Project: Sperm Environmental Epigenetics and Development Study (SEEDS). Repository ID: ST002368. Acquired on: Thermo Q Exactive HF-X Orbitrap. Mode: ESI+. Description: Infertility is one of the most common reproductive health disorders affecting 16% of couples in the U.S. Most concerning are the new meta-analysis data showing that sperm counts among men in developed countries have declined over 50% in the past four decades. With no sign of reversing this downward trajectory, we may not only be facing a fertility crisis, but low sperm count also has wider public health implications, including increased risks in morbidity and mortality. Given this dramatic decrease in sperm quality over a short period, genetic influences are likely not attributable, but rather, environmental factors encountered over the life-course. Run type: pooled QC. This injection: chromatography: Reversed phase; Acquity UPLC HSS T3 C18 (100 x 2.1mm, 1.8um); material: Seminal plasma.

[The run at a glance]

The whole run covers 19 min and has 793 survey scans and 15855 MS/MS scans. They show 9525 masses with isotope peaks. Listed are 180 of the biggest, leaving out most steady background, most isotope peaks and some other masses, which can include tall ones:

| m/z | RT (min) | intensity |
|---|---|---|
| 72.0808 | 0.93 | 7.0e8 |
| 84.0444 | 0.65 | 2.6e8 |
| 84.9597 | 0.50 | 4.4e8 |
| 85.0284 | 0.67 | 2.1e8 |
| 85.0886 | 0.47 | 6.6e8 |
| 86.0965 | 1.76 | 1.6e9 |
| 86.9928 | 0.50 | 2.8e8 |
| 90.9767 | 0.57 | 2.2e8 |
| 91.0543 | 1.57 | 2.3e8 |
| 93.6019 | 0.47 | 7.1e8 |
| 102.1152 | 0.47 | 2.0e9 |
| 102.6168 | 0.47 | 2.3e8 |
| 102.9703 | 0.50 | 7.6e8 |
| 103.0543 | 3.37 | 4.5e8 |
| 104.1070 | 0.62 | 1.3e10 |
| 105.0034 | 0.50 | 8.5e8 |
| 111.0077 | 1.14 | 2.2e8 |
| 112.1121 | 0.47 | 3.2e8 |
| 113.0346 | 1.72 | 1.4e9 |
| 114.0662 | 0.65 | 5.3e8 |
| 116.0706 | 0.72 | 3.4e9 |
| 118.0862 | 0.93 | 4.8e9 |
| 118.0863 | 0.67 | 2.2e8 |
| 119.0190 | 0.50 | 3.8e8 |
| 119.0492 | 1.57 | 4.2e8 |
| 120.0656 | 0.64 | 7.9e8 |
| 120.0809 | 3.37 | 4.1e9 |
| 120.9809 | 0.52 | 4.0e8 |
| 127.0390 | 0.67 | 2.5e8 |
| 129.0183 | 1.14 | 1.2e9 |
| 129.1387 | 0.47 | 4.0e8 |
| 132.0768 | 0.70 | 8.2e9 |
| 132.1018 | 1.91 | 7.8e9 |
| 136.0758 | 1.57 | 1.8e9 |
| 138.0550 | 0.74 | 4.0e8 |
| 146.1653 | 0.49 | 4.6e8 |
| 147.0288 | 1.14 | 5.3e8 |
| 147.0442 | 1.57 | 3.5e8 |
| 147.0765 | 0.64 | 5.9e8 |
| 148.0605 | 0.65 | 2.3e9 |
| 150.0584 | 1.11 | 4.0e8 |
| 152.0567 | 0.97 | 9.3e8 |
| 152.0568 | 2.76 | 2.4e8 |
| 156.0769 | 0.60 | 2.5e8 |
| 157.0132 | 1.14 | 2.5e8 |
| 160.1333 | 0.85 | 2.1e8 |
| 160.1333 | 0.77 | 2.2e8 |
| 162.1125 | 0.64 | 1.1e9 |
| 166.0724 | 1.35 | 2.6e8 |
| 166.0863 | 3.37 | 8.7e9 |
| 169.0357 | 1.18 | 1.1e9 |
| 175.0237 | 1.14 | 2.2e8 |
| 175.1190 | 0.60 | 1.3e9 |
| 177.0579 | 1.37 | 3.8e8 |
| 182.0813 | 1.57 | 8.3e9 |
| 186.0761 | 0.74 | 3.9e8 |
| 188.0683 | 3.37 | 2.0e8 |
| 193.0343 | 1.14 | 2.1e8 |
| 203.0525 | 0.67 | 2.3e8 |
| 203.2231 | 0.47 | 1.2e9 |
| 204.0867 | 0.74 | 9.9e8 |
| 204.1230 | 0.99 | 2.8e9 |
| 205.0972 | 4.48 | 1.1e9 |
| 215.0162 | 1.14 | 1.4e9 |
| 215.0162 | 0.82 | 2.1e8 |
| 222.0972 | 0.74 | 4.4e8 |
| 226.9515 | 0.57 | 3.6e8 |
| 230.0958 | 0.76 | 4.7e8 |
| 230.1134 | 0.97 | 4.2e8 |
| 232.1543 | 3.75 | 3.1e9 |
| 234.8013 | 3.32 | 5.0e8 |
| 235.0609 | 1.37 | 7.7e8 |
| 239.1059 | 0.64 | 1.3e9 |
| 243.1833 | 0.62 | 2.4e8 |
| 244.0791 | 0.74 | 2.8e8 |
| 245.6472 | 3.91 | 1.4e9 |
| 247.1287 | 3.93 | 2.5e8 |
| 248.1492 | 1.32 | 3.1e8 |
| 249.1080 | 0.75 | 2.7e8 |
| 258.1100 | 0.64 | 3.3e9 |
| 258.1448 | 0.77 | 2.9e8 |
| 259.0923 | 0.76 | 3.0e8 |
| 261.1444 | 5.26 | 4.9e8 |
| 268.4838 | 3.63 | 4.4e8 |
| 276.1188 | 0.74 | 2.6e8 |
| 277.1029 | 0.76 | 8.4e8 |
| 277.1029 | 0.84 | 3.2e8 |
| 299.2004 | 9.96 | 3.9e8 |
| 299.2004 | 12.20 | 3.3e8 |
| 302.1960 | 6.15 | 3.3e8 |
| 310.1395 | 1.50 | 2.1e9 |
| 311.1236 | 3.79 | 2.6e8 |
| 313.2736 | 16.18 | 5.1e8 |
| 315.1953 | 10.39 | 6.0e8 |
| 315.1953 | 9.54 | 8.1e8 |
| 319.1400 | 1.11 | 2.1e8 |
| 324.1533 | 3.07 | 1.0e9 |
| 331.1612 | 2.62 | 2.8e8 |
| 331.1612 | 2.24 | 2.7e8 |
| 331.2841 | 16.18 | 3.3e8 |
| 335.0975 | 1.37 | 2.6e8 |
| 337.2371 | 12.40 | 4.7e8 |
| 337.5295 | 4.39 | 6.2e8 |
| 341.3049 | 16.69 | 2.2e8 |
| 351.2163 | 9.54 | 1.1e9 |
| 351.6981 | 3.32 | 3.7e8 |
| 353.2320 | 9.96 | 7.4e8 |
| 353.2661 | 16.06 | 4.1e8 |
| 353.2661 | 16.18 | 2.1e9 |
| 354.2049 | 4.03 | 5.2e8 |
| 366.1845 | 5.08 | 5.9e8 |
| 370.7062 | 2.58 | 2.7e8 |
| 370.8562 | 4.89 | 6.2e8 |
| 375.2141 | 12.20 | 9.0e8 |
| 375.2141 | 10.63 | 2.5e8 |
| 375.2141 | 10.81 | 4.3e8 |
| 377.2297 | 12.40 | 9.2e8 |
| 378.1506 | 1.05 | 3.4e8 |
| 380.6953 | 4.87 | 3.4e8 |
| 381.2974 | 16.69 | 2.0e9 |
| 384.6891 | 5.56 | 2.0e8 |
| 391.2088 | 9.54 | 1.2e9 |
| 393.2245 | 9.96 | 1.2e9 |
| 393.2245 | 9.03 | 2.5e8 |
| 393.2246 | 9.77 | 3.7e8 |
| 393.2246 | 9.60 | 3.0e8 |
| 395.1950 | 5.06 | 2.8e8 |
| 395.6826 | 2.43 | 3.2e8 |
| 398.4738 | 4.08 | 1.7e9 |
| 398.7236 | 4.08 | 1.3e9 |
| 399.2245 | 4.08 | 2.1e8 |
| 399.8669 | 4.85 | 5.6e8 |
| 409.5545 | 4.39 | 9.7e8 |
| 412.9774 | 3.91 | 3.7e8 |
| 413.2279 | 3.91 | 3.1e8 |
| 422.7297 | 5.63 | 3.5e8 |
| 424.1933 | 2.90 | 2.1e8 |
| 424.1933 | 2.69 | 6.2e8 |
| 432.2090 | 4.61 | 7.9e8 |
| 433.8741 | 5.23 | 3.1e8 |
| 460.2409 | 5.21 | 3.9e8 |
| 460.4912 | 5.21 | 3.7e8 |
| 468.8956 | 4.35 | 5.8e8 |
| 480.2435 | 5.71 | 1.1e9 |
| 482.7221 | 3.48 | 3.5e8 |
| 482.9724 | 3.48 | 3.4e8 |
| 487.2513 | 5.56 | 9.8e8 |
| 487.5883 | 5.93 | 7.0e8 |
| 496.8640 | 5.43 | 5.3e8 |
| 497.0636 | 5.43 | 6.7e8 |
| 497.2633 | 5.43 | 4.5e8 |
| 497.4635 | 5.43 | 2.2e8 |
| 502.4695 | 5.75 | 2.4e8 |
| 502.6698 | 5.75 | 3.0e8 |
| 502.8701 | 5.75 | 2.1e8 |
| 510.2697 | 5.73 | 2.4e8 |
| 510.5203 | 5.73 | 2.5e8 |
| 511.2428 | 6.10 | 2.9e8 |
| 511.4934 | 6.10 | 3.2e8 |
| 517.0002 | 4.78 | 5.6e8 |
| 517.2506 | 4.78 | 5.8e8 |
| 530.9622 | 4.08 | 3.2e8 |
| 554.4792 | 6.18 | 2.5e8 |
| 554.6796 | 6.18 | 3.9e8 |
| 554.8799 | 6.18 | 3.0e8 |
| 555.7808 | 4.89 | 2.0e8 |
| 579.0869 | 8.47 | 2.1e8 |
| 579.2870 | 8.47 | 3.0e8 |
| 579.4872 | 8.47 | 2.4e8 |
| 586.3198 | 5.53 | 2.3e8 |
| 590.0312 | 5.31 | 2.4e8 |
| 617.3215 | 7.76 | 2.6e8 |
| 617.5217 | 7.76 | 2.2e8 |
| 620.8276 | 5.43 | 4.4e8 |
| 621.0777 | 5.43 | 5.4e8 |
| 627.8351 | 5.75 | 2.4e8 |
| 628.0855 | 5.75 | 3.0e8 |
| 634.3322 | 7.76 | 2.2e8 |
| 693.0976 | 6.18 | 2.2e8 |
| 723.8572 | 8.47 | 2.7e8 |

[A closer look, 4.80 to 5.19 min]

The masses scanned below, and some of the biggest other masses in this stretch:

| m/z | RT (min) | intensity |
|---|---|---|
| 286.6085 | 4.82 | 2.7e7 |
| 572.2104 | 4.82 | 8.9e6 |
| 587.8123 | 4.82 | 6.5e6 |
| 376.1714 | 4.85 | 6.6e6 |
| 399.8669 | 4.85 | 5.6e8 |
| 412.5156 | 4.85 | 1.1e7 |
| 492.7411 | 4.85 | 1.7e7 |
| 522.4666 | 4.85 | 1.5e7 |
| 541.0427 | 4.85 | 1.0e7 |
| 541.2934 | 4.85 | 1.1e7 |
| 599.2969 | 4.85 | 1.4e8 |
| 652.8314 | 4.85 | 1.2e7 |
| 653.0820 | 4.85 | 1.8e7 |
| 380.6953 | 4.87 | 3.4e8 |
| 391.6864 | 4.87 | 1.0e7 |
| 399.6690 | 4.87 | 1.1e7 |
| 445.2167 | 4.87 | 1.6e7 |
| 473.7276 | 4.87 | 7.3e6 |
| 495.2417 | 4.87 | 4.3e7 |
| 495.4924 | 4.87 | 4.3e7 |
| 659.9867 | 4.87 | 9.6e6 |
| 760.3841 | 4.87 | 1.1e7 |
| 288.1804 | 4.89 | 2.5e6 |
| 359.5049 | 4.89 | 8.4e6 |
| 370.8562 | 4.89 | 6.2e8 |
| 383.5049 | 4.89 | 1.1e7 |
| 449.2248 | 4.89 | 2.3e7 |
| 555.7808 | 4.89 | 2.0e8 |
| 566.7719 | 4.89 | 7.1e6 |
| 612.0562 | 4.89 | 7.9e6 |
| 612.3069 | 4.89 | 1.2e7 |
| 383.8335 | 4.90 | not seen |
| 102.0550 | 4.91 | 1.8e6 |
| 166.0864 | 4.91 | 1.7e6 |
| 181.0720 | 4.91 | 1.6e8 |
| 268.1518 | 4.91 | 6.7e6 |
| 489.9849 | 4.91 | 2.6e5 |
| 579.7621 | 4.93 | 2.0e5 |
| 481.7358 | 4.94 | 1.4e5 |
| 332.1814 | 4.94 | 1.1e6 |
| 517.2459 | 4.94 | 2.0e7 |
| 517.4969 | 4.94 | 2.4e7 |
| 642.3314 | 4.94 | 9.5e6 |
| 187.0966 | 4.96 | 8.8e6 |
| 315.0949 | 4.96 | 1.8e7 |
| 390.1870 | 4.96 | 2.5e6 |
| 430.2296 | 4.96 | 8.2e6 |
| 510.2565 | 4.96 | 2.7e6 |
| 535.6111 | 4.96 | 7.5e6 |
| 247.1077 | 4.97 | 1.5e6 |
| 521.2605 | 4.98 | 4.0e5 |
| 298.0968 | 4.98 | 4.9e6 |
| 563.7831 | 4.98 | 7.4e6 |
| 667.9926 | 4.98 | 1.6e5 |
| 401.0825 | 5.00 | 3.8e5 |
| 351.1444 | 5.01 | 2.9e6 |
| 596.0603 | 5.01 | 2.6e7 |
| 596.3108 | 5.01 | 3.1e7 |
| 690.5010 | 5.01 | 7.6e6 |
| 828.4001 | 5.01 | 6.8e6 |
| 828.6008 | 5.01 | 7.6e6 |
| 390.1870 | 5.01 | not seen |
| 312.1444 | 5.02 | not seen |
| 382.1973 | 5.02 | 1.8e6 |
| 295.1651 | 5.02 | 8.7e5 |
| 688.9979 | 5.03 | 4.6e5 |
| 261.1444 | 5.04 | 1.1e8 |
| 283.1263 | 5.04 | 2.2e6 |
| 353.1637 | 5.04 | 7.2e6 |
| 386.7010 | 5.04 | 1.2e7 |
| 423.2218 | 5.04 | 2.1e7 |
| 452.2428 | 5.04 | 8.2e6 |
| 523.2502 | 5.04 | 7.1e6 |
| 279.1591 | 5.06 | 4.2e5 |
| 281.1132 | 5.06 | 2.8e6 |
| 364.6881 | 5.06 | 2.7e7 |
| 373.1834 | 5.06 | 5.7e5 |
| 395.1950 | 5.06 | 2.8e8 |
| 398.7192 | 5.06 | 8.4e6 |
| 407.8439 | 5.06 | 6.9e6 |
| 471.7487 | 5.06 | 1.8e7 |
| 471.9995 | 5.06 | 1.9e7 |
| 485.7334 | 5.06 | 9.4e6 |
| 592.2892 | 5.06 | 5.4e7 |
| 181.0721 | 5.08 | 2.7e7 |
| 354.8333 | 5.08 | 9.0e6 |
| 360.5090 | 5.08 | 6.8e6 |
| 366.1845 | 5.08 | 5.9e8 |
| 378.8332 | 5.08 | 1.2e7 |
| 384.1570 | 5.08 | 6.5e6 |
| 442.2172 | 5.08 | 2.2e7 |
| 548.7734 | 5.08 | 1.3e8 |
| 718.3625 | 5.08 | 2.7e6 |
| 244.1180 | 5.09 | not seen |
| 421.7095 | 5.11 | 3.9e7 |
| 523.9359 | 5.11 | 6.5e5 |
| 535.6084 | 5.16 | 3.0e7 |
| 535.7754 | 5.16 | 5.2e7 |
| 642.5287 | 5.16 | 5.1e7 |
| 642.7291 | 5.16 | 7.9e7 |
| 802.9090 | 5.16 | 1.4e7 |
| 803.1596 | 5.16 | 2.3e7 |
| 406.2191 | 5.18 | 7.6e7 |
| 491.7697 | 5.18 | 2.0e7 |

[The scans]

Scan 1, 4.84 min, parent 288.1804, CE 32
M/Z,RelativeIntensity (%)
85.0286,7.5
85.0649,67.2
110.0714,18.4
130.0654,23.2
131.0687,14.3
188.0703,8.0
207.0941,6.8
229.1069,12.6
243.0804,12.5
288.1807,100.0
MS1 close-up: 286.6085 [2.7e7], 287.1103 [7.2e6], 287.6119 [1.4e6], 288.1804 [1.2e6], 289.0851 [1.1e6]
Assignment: Ion formula probably C14H26NO5+. The spectrum may be mixed.
Candidates for C14H25NO5 [M+H]+, with the chance of each: C[N+](C)(C)CC(CC(=O)[O-])OC(=O)CC1CCCCO1 (in silico) 0.09; other 0.91
Peaks: 85.0286: C4H5O2+; 85.0649: C5H9O+; 130.0654: C9H8N+; 229.1069: C11H17O5+ (loss of C3H9N); 288.1807: C14H26NO5+ precursor

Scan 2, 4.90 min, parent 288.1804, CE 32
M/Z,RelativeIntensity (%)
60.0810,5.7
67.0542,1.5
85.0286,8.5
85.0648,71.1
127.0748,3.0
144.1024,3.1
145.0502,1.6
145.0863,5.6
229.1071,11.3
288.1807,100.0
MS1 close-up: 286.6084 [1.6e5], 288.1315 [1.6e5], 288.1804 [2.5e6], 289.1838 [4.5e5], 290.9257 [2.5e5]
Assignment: Composition C14H26NO5+; not identified further.
Peaks: 60.0810: C3H10N+; 85.0286: C4H5O2+; 85.0648: C5H9O+; 127.0748: C7H11O2+; 144.1024: C7H14NO2+; 145.0863: C7H13O3+; 229.1071: C11H17O5+ (loss of C3H9N); 288.1807: C14H26NO5+ precursor

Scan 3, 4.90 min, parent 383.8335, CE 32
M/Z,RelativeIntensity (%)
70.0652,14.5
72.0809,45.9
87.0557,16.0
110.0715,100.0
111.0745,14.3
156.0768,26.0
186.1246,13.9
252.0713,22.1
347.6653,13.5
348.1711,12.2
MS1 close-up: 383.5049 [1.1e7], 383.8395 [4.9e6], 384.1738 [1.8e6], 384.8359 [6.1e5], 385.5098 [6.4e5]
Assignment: By mass alone: 156.0768 C6H10N3O2+, 110.0715 C5H8N3+, 87.0557 C3H7N2O+, 72.0809 C4H10N+, 70.0652 C4H8N+. Often a marker: 110.0715 (histidine immonium); isomers are possible.

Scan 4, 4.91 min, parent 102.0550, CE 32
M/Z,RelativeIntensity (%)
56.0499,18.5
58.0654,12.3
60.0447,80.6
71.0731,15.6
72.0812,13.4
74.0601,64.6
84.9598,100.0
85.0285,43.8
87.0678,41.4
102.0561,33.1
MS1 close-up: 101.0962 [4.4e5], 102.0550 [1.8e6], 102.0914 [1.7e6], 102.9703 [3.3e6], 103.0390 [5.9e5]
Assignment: Composition C4H8NO2+; not identified further. Possibly formed in the source. The spectrum may be mixed.
Peaks: 56.0499: C3H6N+ (loss of CH2O2); 58.0654: C3H8N+ (loss of CO2); 60.0447: C2H6NO+ (loss of C2H2O); 74.0601: C3H8NO+ (loss of CO); 85.0285: C4H5O2+ (loss of NH3); 102.0561: C4H8NO2+ precursor

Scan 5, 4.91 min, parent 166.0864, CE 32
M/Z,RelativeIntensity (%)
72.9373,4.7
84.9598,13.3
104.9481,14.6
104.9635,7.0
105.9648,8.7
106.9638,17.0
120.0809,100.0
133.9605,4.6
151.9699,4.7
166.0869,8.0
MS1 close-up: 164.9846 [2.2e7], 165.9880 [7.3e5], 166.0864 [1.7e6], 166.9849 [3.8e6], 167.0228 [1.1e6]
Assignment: Composition C9H12NO2+; not identified further. Possibly formed in the source.
Peaks: 120.0809: C8H10N+ (loss of CH2O2); 166.0869: C9H12NO2+ precursor

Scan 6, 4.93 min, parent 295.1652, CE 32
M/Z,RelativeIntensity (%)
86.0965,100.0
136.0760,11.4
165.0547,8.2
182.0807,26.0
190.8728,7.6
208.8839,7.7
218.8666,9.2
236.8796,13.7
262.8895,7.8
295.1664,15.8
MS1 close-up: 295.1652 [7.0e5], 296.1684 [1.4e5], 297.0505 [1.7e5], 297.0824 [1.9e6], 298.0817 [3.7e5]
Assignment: [M+H]+ of C15H22N2O4; probably H-Tyr-Leu-OH, CC(C)CC(NC(=O)C(N)Cc1ccc(O)cc1)C(=O)O or a near isomer. Class: Carboxylic acids and derivatives. This scan alone may not settle the call.
Candidates for C15H22N2O4 [M+H]+, with the chance of each: H-Tyr-Leu-OH, CC(C)CC(NC(=O)C(N)Cc1ccc(O)cc1)C(=O)O 0.36; H-Tyr-Ile-OH, CCC(C)C(NC(=O)C(N)Cc1ccc(O)cc1)C(=O)O 0.08; other 0.56
Peaks: 86.0965: C5H12N+; 136.0760: C8H10NO+; 165.0547: C9H9O3+; 182.0807: C9H12NO3+; 295.1664: C15H23N2O4+ precursor

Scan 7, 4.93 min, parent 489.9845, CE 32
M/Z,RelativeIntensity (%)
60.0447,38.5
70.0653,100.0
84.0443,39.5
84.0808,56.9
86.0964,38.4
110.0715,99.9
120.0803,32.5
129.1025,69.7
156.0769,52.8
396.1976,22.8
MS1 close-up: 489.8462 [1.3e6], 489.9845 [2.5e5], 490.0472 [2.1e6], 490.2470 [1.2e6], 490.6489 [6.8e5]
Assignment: By mass alone: 156.0769 C6H10N3O2+, 129.1025 C6H13N2O+, 120.0803 C8H10N+, 110.0715 C5H8N3+, 86.0964 C5H12N+, 84.0808 C5H10N+, 84.0443 C4H6NO+, 70.0653 C4H8N+, 60.0447 C2H6NO+. Often a marker: 120.0803 (phenylalanine immonium), 110.0715 (histidine immonium), 86.0964 (leucine or isoleucine immonium); isomers are possible. The spectrum may be mixed.

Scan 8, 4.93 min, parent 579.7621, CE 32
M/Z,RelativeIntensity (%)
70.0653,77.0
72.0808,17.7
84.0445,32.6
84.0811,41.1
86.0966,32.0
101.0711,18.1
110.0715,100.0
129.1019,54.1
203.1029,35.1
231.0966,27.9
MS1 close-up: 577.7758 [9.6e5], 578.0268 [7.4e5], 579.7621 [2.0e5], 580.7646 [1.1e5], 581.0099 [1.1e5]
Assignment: By mass alone: 110.0715 C5H8N3+, 101.0711 C4H9N2O+, 86.0966 C5H12N+, 84.0811 C5H10N+, 84.0445 C4H6NO+, 72.0808 C4H10N+, 70.0653 C4H8N+. Often a marker: 110.0715 (histidine immonium), 86.0966 (leucine or isoleucine immonium), 84.0811 (lysine or pipecolate immonium); isomers are possible.

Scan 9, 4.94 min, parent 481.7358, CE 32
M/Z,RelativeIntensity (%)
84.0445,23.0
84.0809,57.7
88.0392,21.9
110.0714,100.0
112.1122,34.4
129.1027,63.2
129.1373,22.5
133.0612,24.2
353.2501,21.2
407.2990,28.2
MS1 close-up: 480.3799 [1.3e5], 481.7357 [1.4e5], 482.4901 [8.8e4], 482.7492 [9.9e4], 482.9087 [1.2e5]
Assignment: By mass alone: 129.1027 C6H13N2O+, 112.1122 C7H14N+, 110.0714 C5H8N3+, 88.0392 C3H6NO2+, 84.0809 C5H10N+, 84.0445 C4H6NO+. Often a marker: 110.0714 (histidine immonium), 84.0809 (lysine or pipecolate immonium), 84.0445 (glutamate or glutamine fragment); isomers are possible.

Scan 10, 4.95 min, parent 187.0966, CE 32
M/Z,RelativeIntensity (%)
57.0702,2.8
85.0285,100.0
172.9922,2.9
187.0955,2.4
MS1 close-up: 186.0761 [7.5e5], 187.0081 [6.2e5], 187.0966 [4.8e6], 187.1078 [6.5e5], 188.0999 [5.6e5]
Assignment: Composition C9H15O4+; not identified further.
Candidates for C9H14O4 [M+H]+, with the chance of each: (5-oxooxolan-3-yl) 3-methylbutanoate, CC(C)CC(=O)OC1COC(=O)C1 0.18; (5-oxooxolan-3-yl) 2-methylbutanoate, CCC(C)C(=O)OC1COC(=O)C1 0.04; (5-oxooxolan-3-yl) pentanoate, CCCCC(=O)OC1COC(=O)C1 0.03; other 0.75
Peaks: 85.0285: C4H5O2+; 187.0955: C9H15O4+ precursor

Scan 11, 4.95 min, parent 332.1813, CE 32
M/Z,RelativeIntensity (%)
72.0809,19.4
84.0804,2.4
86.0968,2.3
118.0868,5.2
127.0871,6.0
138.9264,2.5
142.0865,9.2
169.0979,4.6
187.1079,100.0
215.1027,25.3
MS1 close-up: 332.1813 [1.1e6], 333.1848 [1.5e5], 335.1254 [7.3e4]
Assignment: Tentatively Asp-Val-Val, CC(C)C(NC(=O)C(NC(=O)C(N)CC(=O)O)C(C)C)C(=O)O or a related isomer (C14H25N3O6, [M+H]+). Class: Polypeptides.
Peaks: 72.0809: C4H10N+; 118.0868: C5H12NO2+; 127.0871: C6H11N2O+; 142.0865: C7H12NO2+; 169.0979: C8H13N2O2+; 187.1079: C8H15N2O3+; 215.1027: C9H15N2O4+

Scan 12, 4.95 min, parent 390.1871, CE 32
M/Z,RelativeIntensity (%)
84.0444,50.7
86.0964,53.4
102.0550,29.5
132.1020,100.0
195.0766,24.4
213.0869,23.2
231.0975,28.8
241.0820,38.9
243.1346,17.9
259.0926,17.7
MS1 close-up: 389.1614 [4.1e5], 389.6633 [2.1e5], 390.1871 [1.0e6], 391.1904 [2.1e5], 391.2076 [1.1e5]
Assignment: Tentatively Glu-Glu-Leu, CC(C)CC(NC(=O)C(CCC(=O)O)NC(=O)C(N)CCC(=O)O)C(=O)O or a related isomer (C16H27N3O8, [M+H]+). Class: Polypeptides.
Candidates for C16H27N3O8 [M+H]+, with the chance of each: Glu-Glu-Leu, CC(C)CC(NC(=O)C(CCC(=O)O)NC(=O)C(N)CCC(=O)O)C(=O)O 0.34; Glu-Glu-Ile, CCC(C)C(NC(=O)C(CCC(=O)O)NC(=O)C(N)CCC(=O)O)C(=O)O 0.10; other 0.56
Peaks: 84.0444: C4H6NO+; 86.0964: C5H12N+; 102.0550: C4H8NO2+; 132.1020: C6H14NO2+; 195.0766: C9H11N2O3+; 213.0869: C9H13N2O4+; 231.0975: C9H15N2O5+; 241.0820: C10H13N2O5+; 243.1346: C11H19N2O4+; 259.0926: C10H15N2O6+

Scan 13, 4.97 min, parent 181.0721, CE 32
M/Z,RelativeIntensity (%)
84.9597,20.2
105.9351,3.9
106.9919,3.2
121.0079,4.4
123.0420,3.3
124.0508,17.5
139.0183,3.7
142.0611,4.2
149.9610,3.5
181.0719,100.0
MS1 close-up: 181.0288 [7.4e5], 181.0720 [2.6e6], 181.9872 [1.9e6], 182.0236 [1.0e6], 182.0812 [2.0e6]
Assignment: Composition C7H9N4O2+; not identified further. The spectrum may be mixed.

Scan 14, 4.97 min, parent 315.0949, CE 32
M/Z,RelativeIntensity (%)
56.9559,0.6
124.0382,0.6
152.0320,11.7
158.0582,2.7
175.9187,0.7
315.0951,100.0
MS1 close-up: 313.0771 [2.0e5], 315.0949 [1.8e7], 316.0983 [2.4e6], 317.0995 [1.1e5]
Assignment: Ion formula probably C14H16N2NaO5+.
Peaks: 152.0320: C5H7NNaO3+; 158.0582: C8H9NNaO+; 315.0951: C14H16N2NaO5+ precursor

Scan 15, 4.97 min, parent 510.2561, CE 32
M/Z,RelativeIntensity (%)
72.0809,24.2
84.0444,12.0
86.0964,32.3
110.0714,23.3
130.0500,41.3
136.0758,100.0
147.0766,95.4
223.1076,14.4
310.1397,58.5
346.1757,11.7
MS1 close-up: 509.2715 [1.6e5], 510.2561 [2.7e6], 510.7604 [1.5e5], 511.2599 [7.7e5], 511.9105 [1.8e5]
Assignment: Ion C23H36N5O8+, likely [M+H]+ of C23H35N5O8; structure open. Class: Polypeptides.
Candidates for C23H35N5O8 [M+H]+, with the chance of each: CCC(C)C(N)C(=O)NC(CO)C(=O)NC(Cc1ccc(O)cc1)C(=O)NC(CCC(N)=O)C(=O)O (in silico) 0.13; other 0.87
Peaks: 72.0809: C4H10N+; 84.0444: C4H6NO+; 86.0964: C5H12N+; 110.0714: C5H8N3+; 130.0500: C5H8NO3+; 136.0758: C8H10NO+; 147.0766: C5H11N2O3+; 223.1076: C11H15N2O3+; 310.1397: C14H20N3O5+; 346.1757: C18H24N3O4+

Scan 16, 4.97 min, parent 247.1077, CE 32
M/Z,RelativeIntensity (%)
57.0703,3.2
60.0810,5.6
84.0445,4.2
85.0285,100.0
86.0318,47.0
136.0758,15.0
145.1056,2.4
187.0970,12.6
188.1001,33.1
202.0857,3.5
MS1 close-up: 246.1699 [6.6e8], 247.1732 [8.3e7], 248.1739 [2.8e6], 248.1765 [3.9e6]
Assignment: Composition C13H15N2O3+; not identified further.
Peaks: 60.0810: C3H10N+; 84.0445: C4H6NO+; 85.0285: C4H5O2+; 136.0758: C8H10NO+

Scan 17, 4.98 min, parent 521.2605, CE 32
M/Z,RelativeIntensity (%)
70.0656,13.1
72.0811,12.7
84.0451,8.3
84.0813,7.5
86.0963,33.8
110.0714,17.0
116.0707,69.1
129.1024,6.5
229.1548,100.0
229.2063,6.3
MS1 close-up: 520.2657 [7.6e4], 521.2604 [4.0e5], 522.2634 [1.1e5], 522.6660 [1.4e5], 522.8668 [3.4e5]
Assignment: Ion C25H37N4O8+, likely [M+H]+ of C25H36N4O8; structure open. This scan alone may not settle the call.
Peaks: 70.0656: C4H8N+; 72.0811: C4H10N+; 84.0451: C4H6NO+; 84.0813: C5H10N+; 86.0963: C5H12N+; 110.0714: C5H8N3+; 116.0707: C5H10NO2+; 129.1024: C6H13N2O+; 229.1548: C11H21N2O3+

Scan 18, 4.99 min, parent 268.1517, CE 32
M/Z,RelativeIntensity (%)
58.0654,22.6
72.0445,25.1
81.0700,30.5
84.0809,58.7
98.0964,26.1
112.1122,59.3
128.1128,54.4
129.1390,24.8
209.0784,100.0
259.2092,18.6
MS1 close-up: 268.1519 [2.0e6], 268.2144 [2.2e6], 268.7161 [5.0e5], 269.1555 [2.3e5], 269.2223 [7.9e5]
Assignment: Ion C12H23NNaO4+, likely [M+Na]+ of C12H23NO4; structure open. This scan alone may not settle the call. The spectrum may be mixed.
Peaks: 58.0654: C3H8N+; 72.0445: C3H6NO+; 81.0700: C6H9+; 84.0809: C5H10N+; 98.0964: C6H12N+; 112.1122: C7H14N+; 209.0784: C9H14NaO4+ (loss of C3H9N)

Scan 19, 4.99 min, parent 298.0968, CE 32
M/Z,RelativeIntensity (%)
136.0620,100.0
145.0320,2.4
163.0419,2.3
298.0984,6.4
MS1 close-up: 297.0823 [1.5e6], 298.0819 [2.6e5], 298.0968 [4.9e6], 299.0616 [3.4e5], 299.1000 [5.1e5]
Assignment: [M+H]+ of 5'-methylthioadenosine (C11H15N5O3S); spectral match. CSCC1OC(n2cnc3c(N)ncnc32)C(O)C1O.
Peaks: 136.0620: C5H6N5+ protonated adenine; 145.0320: C6H9O2S+; 163.0419: C6H11O3S+ (piece *C1OC(CSC)C(O)C1O); 298.0984: C11H16N5O3S+ precursor

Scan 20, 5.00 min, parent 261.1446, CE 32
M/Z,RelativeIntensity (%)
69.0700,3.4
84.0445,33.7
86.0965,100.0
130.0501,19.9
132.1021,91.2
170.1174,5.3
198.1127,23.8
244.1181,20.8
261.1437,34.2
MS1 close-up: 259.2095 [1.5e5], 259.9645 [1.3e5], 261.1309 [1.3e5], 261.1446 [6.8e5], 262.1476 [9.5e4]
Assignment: C11H20N2O5, seen as [M+H]+. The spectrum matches gamma-Glutamylleucine, CC(C)CC(N=C(O)CCC(N)C(=O)O)C(=O)O (MSI level 2). A positional isomer or stereoisomer could give the same spectrum.
Peaks: 84.0445: C4H6NO+; 86.0965: C5H12N+; 130.0501: C5H8NO3+; 132.1021: C6H14NO2+; 170.1174: C9H16NO2+ (loss of C2H5NO3); 198.1127: C10H16NO3+ (loss of CH5NO2); 244.1181: C11H18NO5+ (loss of NH3); 261.1437: C11H21N2O5+ precursor

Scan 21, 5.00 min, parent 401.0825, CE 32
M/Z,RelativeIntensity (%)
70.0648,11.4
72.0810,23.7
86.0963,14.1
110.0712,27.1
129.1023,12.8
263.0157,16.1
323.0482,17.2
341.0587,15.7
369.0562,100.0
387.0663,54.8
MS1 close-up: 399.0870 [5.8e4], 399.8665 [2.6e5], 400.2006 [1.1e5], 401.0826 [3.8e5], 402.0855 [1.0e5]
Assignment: Mass differences fit CH4O to 369.0562. By mass alone: 129.1023 C6H13N2O+, 110.0712 C5H8N3+, 86.0963 C5H12N+, 72.0810 C4H10N+, 70.0648 C4H8N+. Often a marker: 110.0712 (histidine immonium); isomers are possible.

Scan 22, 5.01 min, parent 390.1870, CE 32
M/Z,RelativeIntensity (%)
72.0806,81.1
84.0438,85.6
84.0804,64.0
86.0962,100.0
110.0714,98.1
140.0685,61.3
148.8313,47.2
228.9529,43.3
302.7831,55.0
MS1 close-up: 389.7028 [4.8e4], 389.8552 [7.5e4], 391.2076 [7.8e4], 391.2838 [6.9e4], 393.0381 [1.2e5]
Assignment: Tentatively Glu-Glu-Leu, CC(C)CC(NC(=O)C(CCC(=O)O)NC(=O)C(N)CCC(=O)O)C(=O)O or a related isomer (C16H27N3O8, [M+H]+). This scan alone may not settle the call.
Candidates for C16H27N3O8 [M+H]+, with the chance of each: Glu-Glu-Leu, CC(C)CC(NC(=O)C(CCC(=O)O)NC(=O)C(N)CCC(=O)O)C(=O)O 0.31; Glu-Glu-Ile, CCC(C)C(NC(=O)C(CCC(=O)O)NC(=O)C(N)CCC(=O)O)C(=O)O 0.09; other 0.60
Peaks: 72.0806: C4H10N+; 84.0438: C4H6NO+; 84.0804: C5H10N+; 86.0962: C5H12N+; 110.0714: C5H8N3+

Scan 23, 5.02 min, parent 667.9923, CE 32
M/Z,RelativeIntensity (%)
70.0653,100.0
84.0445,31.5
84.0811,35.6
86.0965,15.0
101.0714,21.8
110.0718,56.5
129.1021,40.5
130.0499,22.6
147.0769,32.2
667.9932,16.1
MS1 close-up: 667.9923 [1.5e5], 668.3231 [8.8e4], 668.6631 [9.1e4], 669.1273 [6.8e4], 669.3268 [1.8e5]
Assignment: By mass alone: 147.0769 C5H11N2O3+, 130.0499 C5H8NO3+, 129.1021 C6H13N2O+, 110.0718 C5H8N3+, 101.0714 C4H9N2O+, 86.0965 C5H12N+, 84.0811 C5H10N+, 84.0445 C4H6NO+, 70.0653 C4H8N+. Often a marker: 110.0718 (histidine immonium), 84.0811 (lysine or pipecolate immonium), 84.0445 (glutamate or glutamine fragment); isomers are possible. The spectrum may be mixed.

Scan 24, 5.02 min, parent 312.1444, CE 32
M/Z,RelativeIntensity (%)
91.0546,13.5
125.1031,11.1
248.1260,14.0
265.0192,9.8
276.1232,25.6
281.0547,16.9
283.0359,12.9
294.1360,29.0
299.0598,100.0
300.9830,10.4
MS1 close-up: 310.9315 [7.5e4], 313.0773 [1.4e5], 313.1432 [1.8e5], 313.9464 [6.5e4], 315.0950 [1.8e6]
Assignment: Mass differences fit 2 H2O to 276.1232. By mass alone: 91.0546 C7H7+.

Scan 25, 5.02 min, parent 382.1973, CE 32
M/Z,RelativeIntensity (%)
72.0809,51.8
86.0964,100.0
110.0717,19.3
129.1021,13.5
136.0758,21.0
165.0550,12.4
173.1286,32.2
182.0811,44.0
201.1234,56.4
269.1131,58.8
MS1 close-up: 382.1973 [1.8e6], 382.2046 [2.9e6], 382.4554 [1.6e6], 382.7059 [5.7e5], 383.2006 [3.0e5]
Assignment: Tentatively Ile-Ser-Tyr, CCC(C)C(N)C(=O)NC(CO)C(=O)NC(Cc1ccc(O)cc1)C(=O)O or a related isomer (C18H27N3O6, [M+H]+). The spectrum may be mixed.
Peaks: 72.0809: C4H10N+; 86.0964: C5H12N+; 110.0717: C5H8N3+; 129.1021: C6H13N2O+; 136.0758: C8H10NO+; 165.0550: C9H9O3+; 173.1286: C8H17N2O2+; 182.0811: C9H12NO3+; 201.1234: C9H17N2O3+; 269.1131: C12H17N2O5+

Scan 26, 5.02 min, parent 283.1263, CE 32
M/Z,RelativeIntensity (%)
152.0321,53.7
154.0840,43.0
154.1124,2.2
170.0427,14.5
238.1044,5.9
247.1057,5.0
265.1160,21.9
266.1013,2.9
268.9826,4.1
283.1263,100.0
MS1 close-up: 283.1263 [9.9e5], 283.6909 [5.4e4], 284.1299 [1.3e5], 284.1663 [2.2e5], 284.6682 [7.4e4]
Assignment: Elutes with scan 20, and the two masses fit one molecule, C11H20N2O5, as [M+H]+ there and [M+Na]+ here. Tentatively gamma-Glutamylleucine, CC(C)CC(NC(=O)CCC(N)C(=O)O)C(=O)O or a related isomer (C11H20N2O5, [M+Na]+).
Candidates for C11H20N2O5 [M+Na]+, with the chance of each: gamma-Glutamylleucine, CC(C)CC(NC(=O)CCC(N)C(=O)O)C(=O)O 0.15; gamma-Glu-Ile, CCC(C)C(NC(=O)CCC(N)C(=O)O)C(=O)O 0.05; other 0.80
Peaks: 152.0321: C5H7NNaO3+; 154.0840: C6H13NNaO2+; 170.0427: C5H9NNaO4+; 238.1044: C10H17NNaO4+ (loss of CH3NO); 265.1160: C11H18N2NaO4+ (loss of H2O); 283.1263: C11H20N2NaO5+ precursor

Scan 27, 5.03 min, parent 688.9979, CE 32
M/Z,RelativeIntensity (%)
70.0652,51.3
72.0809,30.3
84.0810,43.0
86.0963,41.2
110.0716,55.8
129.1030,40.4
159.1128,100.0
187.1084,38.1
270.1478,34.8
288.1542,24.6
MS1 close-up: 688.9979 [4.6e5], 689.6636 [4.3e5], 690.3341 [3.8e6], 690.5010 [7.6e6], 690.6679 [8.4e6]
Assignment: By mass alone: 159.1128 C7H15N2O2+, 110.0716 C5H8N3+, 86.0963 C5H12N+, 84.0810 C5H10N+, 72.0809 C4H10N+, 70.0652 C4H8N+. Often a marker: 110.0716 (histidine immonium), 86.0963 (leucine or isoleucine immonium), 84.0810 (lysine or pipecolate immonium); isomers are possible. The spectrum may be mixed.

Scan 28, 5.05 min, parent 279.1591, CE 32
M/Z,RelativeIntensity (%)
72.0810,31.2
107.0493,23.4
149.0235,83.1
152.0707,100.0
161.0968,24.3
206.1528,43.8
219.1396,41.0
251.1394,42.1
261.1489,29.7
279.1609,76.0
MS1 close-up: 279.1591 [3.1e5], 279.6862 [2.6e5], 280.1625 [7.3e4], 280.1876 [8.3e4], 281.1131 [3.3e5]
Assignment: Mass differences fit H2O to 261.1489. By mass alone: 107.0493 C7H7O+, 72.0810 C4H10N+.

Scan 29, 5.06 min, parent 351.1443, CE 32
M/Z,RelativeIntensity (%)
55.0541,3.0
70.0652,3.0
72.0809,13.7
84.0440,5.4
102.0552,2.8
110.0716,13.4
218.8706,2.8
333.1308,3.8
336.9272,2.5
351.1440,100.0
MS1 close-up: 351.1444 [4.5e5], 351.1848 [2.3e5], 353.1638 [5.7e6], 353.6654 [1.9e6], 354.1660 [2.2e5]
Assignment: By mass alone: 110.0716 C5H8N3+, 102.0552 C4H8NO2+, 84.0440 C4H6NO+, 72.0809 C4H10N+, 70.0652 C4H8N+, 55.0541 C4H7+. Often a marker: 110.0716 (histidine immonium), 84.0440 (glutamate or glutamine fragment), 70.0652 (proline immonium); isomers are possible. Tentative formulas, best first: C19H19N4O3+, score 0.14.

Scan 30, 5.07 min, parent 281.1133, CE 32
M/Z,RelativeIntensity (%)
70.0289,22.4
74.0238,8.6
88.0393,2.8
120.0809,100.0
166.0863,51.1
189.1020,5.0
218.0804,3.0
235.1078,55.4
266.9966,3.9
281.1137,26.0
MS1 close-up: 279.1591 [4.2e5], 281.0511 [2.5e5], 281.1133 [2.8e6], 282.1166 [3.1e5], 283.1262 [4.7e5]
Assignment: [M+H]+ of C13H16N2O5; best candidate, uncertain: beta-aspartyl-phenylalanine, NC(CC(=O)NC(Cc1ccccc1)C(=O)O)C(=O)O.
Candidates for C13H16N2O5 [M+H]+, with the chance of each: beta-aspartyl-phenylalanine, NC(CC(=O)NC(Cc1ccccc1)C(=O)O)C(=O)O 0.62; Asp-Phe, NC(CC(=O)O)C(=O)NC(Cc1ccccc1)C(=O)O 0.05; other 0.33
Peaks: 70.0289: C3H4NO+; 74.0238: C2H4NO2+; 120.0809: C8H10N+; 166.0863: C9H12NO2+; 189.1020: C11H13N2O+ (loss of C2H4O4); 235.1078: C12H15N2O3+ (loss of CH2O2); 281.1137: C13H17N2O5+ precursor

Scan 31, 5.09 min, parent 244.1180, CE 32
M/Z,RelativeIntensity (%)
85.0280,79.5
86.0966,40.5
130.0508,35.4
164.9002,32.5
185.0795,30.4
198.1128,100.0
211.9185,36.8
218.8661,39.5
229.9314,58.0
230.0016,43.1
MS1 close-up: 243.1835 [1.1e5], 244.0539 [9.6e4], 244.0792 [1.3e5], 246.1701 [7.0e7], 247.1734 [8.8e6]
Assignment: Composition C11H18NO5+; not identified further. This scan alone may not settle the call.

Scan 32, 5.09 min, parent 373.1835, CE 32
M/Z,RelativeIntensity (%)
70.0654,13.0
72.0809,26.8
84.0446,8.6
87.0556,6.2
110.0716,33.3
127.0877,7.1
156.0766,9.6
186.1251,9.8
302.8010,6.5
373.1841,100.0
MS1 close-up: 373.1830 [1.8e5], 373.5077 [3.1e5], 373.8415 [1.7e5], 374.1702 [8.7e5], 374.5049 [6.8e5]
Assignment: Tentative formulas, best first: C14H25N6O6+, score 0.57. Top candidate: [M+H]+ of C14H24N6O6. Assuming C14H25N6O6+: peaks explained: 156.0766 C6H10N3O2+, 110.0716 C5H8N3+, 87.0556 C3H7N2O+, 84.0446 C4H6NO+, 72.0809 C4H10N+, 70.0654 C4H8N+. The spectrum may be mixed.

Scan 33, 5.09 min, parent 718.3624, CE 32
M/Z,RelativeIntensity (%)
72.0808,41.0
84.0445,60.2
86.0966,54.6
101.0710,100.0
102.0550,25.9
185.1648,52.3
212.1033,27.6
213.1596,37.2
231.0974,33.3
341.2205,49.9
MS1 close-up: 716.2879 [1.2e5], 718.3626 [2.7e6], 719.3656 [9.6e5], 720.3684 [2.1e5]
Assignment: Ion C30H52N7O13+, likely [M+H]+ of C30H51N7O13; structure open.
Peaks: 72.0808: C4H10N+; 84.0445: C4H6NO+; 86.0966: C5H12N+; 101.0710: C4H9N2O+; 102.0550: C4H8NO2+; 185.1648: C10H21N2O+; 212.1033: C9H14N3O3+; 213.1596: C11H21N2O2+; 231.0974: C9H15N2O5+

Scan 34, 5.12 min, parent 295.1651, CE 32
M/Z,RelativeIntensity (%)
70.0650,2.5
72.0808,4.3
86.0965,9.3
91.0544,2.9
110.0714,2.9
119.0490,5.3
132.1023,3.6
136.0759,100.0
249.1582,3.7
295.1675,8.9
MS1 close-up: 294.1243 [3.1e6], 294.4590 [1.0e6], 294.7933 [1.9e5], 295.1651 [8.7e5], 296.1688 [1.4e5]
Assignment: Neutral formula C15H22N2O4 ([M+H]+); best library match H-Tyr-Leu-OH, SMILES OC(=O)C(CC(C)C)NC(=O)C(N)Cc1ccc(O)cc1. The spectrum does not separate it from H-Tyr-Ile-OH (CCC(C)C(NC(=O)C(N)Cc1ccc(O)cc1)C(=O)O).
Peaks: 86.0965: C5H12N+; 91.0544: C7H7+; 119.0490: C8H7O+; 132.1023: C6H14NO2+; 136.0759: C8H10NO+; 295.1675: C15H23N2O4+ precursor

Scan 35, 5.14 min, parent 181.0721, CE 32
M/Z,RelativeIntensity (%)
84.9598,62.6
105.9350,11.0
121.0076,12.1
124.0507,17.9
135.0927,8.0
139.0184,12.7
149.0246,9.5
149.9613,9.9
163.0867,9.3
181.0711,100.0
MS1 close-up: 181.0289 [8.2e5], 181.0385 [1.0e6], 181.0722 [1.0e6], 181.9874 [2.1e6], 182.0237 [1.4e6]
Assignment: Ion C7H9N4O2+, likely [M+H]+ of C7H8N4O2; structure open. The spectrum may be mixed.

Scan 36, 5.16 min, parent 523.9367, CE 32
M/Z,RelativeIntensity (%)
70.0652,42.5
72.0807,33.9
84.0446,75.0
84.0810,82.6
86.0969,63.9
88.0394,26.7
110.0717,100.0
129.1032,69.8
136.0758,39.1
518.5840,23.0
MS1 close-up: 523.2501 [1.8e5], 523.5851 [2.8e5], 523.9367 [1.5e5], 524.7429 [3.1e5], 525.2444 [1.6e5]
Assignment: By mass alone: 136.0758 C8H10NO+, 110.0717 C5H8N3+, 88.0394 C3H6NO2+, 86.0969 C5H12N+, 84.0810 C5H10N+, 84.0446 C4H6NO+, 72.0807 C4H10N+, 70.0652 C4H8N+. Often a marker: 136.0758 (tyrosine immonium), 110.0717 (histidine immonium), 86.0969 (leucine or isoleucine immonium); isomers are possible. The spectrum may be mixed.

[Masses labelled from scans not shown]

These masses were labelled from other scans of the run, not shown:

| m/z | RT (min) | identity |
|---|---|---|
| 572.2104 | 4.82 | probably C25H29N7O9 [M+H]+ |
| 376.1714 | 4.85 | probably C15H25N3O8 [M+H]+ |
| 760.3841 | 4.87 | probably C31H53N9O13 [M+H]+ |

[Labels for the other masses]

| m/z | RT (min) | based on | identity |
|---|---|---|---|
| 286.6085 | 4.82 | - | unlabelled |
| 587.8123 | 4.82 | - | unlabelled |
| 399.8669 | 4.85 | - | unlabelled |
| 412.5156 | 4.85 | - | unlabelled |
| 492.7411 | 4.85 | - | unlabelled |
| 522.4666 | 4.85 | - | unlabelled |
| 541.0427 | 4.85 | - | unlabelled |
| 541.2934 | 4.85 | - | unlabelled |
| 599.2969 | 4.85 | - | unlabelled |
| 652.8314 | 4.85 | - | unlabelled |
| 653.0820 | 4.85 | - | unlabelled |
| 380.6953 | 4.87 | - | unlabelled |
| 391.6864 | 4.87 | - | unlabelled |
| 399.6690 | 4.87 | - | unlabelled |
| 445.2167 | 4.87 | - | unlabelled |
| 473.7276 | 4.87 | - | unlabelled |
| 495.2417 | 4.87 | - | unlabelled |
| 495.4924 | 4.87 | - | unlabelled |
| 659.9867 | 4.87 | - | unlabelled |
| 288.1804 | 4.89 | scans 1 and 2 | tentatively C14H26NO5+ (the spectrum may be mixed) |
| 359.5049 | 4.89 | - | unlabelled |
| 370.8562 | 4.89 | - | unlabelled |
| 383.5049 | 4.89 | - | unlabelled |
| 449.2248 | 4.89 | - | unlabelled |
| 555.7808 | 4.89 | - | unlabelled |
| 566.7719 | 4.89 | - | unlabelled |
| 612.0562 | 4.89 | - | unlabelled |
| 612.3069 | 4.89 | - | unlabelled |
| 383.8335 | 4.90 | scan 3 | unlabelled |
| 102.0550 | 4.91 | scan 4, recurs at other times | C4H8NO2+ (the spectrum may be mixed) (perhaps background, or a peak's tail) |
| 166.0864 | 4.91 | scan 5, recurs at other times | C9H12NO2+ (perhaps background, or a peak's tail) |
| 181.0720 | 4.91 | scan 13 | probably C7H9N4O2+ (the spectrum may be mixed) |
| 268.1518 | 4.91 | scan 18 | probably C12H23NO4 [M+Na]+ (the spectrum may be mixed) |
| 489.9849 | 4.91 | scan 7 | unlabelled |
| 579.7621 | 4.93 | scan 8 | unlabelled |
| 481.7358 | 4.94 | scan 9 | unlabelled |
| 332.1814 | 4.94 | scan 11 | tentatively Asp-Val-Val or an isomer, C14H25N3O6 [M+H]+ |
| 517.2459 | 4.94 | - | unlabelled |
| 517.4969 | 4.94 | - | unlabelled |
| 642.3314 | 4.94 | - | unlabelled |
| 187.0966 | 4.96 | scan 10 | C9H15O4+ |
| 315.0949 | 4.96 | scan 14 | tentatively C14H16N2NaO5+ |
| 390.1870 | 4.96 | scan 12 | tentatively Glu-Glu-Leu or an isomer, C16H27N3O8 [M+H]+ |
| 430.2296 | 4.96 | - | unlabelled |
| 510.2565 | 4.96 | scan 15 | probably C23H35N5O8 [M+H]+ |
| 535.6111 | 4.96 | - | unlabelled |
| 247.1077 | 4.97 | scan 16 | C13H15N2O3+ |
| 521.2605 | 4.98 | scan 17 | probably C25H36N4O8 [M+H]+ |
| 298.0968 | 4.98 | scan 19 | putatively 5'-methylthioadenosine, C11H15N5O3S [M+H]+ |
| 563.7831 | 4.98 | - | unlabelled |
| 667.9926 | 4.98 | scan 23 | unlabelled |
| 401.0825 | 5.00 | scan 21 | unlabelled |
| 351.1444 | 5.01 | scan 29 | unlabelled |
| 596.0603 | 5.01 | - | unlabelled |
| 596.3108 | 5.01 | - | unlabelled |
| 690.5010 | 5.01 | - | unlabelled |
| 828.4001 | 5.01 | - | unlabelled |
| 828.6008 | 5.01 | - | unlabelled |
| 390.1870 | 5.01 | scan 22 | tentatively Glu-Glu-Leu or an isomer, C16H27N3O8 [M+H]+ (not in the survey scan, so doubtful) |
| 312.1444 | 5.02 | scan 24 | unlabelled |
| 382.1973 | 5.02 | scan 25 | tentatively Ile-Ser-Tyr or an isomer, C18H27N3O6 [M+H]+ (the spectrum may be mixed) |
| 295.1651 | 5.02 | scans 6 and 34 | likely H-Tyr-Leu-OH or an isomer, C15H22N2O4 [M+H]+ |
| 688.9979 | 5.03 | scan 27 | unlabelled |
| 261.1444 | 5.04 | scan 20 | putatively gamma-Glutamylleucine or an isomer, C11H20N2O5 [M+H]+ |
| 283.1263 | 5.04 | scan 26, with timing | probably [M+Na]+ of the molecule that gives 261.1444 (putatively gamma-Glutamylleucine or an isomer) |
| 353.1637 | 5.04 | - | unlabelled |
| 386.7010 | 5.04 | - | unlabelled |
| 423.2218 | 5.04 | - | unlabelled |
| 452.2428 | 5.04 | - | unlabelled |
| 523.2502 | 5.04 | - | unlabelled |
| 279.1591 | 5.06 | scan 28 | unlabelled |
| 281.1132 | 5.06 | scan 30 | tentatively beta-aspartyl-phenylalanine, C13H16N2O5 [M+H]+ |
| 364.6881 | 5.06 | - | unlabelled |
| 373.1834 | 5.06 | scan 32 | unlabelled |
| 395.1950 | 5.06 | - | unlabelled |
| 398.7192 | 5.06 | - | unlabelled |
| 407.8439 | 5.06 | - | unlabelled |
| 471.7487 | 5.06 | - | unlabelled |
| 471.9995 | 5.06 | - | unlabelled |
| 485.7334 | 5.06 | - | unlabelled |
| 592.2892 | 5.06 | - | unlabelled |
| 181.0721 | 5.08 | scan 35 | probably C7H8N4O2 [M+H]+ (the spectrum may be mixed) |
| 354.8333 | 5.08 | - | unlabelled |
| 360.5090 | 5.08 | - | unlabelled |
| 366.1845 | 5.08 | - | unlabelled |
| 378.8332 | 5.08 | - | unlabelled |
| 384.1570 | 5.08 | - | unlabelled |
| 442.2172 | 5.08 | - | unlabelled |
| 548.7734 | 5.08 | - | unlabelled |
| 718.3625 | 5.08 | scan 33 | probably C30H51N7O13 [M+H]+ |
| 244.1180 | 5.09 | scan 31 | probably C11H18NO5+ (not in the survey scan, so doubtful) |
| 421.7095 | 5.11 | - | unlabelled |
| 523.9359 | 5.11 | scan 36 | unlabelled |
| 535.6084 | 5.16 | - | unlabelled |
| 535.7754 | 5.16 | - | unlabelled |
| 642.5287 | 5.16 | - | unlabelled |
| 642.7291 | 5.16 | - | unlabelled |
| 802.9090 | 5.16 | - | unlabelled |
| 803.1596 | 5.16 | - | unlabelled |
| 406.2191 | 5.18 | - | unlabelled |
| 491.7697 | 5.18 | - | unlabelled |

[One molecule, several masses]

- At 5.04 min, 2 masses probably come from one molecule, putatively gamma-Glutamylleucine or an isomer (C11H20N2O5): 261.1444 [M+H]+ and 283.1263 [M+Na]+.